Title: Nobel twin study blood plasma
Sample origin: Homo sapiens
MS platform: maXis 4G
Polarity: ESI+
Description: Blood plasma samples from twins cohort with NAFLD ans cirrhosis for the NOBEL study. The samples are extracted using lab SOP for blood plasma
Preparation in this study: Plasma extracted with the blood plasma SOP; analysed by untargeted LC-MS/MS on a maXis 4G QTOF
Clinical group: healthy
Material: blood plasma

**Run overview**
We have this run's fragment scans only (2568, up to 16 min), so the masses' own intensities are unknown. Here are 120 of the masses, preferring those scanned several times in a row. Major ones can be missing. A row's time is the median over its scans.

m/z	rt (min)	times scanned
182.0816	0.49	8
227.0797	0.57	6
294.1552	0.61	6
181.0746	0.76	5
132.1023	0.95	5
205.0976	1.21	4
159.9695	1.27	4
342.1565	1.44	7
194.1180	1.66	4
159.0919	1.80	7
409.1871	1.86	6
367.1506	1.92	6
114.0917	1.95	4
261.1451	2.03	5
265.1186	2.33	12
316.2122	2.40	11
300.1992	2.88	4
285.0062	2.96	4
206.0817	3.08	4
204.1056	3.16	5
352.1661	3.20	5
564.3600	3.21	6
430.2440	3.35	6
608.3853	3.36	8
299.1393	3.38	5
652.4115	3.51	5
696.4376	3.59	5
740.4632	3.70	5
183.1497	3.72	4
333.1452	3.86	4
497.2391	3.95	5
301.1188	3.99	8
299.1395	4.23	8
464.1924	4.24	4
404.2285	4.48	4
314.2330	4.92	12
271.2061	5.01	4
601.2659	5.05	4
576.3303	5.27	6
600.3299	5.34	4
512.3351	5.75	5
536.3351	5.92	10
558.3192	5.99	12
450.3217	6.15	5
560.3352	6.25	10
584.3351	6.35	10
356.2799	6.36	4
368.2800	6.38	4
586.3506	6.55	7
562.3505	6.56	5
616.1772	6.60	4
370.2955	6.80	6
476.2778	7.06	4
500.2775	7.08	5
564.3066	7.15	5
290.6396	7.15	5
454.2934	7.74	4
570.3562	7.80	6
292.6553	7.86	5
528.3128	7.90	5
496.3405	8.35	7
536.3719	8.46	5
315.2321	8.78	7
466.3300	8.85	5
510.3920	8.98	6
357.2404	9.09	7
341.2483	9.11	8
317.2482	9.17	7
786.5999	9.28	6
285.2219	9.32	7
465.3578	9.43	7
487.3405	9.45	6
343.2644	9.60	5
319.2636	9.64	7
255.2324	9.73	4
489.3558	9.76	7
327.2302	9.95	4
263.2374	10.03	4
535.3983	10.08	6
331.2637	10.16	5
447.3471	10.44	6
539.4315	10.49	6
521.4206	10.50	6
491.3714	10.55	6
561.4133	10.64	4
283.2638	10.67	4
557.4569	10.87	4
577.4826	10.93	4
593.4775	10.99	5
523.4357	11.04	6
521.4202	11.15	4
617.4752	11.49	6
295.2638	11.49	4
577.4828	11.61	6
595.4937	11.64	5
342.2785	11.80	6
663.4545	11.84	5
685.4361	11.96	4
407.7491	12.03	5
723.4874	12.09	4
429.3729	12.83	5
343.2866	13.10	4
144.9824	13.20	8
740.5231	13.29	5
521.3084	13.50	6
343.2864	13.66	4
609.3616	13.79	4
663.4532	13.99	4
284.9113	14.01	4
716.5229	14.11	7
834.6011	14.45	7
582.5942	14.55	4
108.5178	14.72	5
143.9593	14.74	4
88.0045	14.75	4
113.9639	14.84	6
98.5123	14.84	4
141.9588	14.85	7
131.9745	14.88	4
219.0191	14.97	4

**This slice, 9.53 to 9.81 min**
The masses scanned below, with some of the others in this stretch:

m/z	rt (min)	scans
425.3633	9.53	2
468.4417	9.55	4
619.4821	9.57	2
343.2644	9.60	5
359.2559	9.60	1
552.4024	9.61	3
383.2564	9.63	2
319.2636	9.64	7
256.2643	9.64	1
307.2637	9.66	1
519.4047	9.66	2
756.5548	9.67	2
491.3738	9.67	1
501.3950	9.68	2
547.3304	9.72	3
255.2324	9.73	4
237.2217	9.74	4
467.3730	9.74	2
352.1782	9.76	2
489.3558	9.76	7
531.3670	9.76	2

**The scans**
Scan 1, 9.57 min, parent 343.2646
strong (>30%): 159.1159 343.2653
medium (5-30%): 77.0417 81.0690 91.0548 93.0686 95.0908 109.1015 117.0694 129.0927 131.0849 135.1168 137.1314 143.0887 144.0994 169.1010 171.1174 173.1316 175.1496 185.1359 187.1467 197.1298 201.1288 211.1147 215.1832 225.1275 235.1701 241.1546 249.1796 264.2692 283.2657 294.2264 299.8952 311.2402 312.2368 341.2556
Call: Tentative composition C23H35O2+. A better scan would help confirm this.

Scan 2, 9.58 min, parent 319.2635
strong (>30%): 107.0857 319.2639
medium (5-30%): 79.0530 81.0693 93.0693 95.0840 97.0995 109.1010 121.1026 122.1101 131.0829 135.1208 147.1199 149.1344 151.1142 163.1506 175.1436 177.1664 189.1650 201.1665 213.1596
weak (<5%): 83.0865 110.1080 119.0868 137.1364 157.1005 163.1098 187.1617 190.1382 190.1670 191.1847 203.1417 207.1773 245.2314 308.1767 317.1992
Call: Ion formula C21H35O2+; adduct and structure open.

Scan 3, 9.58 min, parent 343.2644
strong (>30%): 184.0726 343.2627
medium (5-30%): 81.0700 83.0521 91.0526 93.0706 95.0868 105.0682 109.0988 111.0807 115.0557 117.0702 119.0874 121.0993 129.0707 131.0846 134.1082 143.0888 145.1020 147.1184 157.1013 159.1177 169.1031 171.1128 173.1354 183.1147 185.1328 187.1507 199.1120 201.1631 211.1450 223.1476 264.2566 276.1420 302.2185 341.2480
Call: By mass alone: 159.1177 C12H15+, 157.1013 C12H13+, 145.1020 C11H13+, 129.0707 C10H9+, 117.0702 C9H9+, 111.0807 C7H11O+, 93.0706 C7H9+, 81.0700 C6H9+. No formula scored well. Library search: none.

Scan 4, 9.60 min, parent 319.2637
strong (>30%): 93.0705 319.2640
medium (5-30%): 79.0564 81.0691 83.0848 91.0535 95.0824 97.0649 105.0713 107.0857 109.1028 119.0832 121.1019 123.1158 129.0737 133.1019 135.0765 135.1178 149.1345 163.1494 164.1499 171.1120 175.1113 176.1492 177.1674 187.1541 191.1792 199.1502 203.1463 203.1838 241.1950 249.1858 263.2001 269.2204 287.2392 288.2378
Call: Ion formula C21H35O2+; adduct and structure open. A better scan would help confirm this.
Chance of each structure for C21H34O2 [M+H]+:
- CC(=O)OC1CCC2C3CCC4CCCCC4(C)C3CCC12C: 0.13
- CC(=O)OCC12CCCC1C1CCC3CCCCC3(C)C1CC2: 0.03
- none of these: 0.84
Peaks:
- 319.2640: C21H35O2+ precursor
- 263.2001: C17H27O2+ loss of C4H8
- 249.1858: C16H25O2+ loss of C5H10
- 241.1950: C18H25+
- 191.1792: C14H23+
- 175.1113: C12H15O+
- 135.1178: C10H15+
- 133.1019: C10H13+
- 121.1019: C9H13+
- 107.0857: C8H11+
- 97.0649: C6H9O+
- 93.0705: C7H9+
- 91.0535: C7H7+
- 83.0848: C6H11+
- 81.0691: C6H9+

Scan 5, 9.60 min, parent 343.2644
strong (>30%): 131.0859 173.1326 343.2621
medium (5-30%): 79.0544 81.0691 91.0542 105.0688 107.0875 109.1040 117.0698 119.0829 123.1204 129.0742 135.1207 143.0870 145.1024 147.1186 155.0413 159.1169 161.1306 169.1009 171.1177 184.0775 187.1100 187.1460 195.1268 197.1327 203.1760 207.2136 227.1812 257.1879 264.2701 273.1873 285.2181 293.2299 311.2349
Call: Tentative composition C23H35O2+. A better scan would help confirm this.

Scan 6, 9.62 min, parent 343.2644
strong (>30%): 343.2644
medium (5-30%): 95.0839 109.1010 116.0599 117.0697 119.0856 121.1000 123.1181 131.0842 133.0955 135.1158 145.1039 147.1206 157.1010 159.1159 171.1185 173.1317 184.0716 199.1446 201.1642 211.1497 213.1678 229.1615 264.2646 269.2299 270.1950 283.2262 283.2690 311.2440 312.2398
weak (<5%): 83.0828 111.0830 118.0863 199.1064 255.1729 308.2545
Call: By mass alone: 157.1010 C12H13+, 119.0856 C9H11+, 118.0863 C5H12NO2+, 117.0697 C9H9+, 109.1010 C8H13+. No formula scored well. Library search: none.

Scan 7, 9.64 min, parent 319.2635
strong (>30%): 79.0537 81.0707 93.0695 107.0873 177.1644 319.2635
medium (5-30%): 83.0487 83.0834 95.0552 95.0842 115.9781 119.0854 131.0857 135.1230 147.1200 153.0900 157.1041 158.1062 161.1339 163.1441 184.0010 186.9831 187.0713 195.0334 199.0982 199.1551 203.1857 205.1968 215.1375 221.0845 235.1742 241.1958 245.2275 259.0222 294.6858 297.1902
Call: Ion formula C21H35O2+; adduct and structure open. Much of the strong signal is not assigned to this ion.

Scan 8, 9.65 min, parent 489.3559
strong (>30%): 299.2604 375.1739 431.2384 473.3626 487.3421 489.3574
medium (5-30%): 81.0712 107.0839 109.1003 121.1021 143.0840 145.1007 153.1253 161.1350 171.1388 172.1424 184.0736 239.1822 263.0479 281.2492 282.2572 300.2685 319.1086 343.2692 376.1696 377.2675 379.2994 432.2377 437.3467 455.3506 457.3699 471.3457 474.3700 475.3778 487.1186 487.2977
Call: Precursor loses H2O to 471.3457. By mass alone: 171.1388 C10H19O2+, 121.1021 C9H13+. No formula scored well. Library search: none.

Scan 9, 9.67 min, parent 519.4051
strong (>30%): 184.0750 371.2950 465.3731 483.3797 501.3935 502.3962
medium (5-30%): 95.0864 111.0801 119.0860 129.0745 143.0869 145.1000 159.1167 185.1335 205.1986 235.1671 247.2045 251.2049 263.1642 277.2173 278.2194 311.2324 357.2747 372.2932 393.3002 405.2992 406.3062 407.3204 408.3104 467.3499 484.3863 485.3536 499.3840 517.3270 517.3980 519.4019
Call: Precursor loses H2O to 501.3935, 3 H2O to 465.3731. By mass alone: 159.1167 C12H15+, 119.0860 C9H11+, 95.0864 C7H11+. No formula scored well. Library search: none.

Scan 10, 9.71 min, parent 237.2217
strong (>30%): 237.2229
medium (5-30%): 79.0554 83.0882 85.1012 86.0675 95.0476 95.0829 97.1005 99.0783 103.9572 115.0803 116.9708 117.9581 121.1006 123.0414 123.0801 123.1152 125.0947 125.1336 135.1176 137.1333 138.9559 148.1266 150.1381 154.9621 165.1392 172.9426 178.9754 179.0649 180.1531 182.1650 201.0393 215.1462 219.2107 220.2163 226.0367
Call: Ion formula C16H29O+; adduct and structure open.

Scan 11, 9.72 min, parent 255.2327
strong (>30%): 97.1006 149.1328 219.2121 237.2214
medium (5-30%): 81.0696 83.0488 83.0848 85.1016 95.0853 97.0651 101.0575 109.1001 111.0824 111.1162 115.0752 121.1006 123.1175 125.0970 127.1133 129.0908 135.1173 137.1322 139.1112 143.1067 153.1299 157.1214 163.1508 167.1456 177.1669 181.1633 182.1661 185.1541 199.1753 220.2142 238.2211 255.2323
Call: Ion formula C16H31O2+; adduct and structure open.
Peaks:
- 255.2323: C16H31O2+ precursor
- 237.2214: C16H29O+ loss of H2O
- 185.1541: C11H21O2+ loss of C5H10
- 143.1067: C8H15O2+
- 139.1112: C9H15O+
- 137.1322: C10H17+
- 135.1173: C10H15+
- 129.0908: C7H13O2+
- 125.0970: C8H13O+
- 123.1175: C9H15+
- 121.1006: C9H13+
- 115.0752: C6H11O2+
- 111.1162: C8H15+
- 97.1006: C7H13+
- 97.0651: C6H9O+
- 95.0853: C7H11+
- 85.1016: C6H13+
- 83.0848: C6H11+
- 83.0488: C5H7O+
- 81.0696: C6H9+

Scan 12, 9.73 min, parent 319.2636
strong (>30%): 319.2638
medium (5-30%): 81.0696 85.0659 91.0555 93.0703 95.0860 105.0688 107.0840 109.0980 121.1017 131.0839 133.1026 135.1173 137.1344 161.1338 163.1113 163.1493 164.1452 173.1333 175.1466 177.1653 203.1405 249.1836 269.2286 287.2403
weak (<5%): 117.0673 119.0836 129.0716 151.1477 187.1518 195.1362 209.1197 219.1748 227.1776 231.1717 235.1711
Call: Ion formula C21H35O2+; adduct and structure open. A better scan would help confirm this.

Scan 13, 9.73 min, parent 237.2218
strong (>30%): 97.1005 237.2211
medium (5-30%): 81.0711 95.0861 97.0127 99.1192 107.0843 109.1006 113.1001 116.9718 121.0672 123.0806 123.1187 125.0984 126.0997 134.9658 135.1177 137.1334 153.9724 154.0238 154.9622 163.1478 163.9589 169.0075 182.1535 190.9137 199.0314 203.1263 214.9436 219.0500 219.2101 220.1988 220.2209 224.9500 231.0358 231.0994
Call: Ion formula C16H29O+; adduct and structure open.

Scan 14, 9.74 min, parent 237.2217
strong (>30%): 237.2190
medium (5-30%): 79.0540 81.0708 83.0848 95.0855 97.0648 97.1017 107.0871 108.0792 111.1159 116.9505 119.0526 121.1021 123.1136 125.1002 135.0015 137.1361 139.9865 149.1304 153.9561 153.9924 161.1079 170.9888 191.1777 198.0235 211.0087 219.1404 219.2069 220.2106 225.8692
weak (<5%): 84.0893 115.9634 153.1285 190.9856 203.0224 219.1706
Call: By mass alone: 97.1017 C7H13+, 97.0648 C6H9O+, 95.0855 C7H11+, 79.0540 C6H7+. No formula scored well. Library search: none.

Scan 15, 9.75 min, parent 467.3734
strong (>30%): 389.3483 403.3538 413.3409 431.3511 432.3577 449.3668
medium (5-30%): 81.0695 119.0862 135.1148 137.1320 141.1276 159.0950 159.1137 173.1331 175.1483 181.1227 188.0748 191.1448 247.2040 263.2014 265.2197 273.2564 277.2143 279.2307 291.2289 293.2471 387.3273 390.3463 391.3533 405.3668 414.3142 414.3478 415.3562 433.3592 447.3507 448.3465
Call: Tentative composition C28H51O5+.

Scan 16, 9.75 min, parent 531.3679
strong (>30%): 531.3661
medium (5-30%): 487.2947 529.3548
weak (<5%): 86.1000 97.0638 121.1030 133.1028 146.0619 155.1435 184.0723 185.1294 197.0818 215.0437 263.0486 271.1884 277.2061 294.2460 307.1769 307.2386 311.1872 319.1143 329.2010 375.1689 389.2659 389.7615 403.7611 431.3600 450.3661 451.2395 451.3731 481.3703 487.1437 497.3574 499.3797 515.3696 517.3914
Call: Tentative composition C30H52NaO6+. A better scan would help confirm this.

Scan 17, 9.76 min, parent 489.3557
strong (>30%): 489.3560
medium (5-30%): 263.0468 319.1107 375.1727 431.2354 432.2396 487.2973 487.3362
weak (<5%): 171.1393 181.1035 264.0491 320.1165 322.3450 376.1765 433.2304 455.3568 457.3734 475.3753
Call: Tentative composition C30H49O5+. A better scan would help confirm this.

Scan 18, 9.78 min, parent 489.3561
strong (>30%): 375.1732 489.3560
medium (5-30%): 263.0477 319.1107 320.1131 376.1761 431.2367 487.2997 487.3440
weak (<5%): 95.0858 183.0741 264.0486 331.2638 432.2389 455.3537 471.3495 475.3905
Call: Tentative composition C30H49O5+. A better scan would help confirm this.

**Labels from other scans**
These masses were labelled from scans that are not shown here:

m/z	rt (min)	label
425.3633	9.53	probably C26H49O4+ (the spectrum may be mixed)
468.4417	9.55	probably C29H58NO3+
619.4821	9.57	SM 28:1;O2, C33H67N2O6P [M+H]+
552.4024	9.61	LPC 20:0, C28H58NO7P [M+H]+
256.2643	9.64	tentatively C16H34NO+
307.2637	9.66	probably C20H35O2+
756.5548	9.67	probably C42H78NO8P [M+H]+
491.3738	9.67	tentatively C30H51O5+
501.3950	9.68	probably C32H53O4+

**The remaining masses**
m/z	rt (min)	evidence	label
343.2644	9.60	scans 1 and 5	tentatively C23H35O2+
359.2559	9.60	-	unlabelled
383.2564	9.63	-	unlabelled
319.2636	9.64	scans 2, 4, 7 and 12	probably C21H35O2+
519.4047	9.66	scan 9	unlabelled
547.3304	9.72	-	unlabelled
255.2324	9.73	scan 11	C16H31O2+
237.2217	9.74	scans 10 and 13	probably C16H29O+
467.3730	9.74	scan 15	tentatively C28H51O5+
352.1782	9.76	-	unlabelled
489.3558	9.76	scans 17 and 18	tentatively C30H49O5+
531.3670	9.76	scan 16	tentatively C30H52NaO6+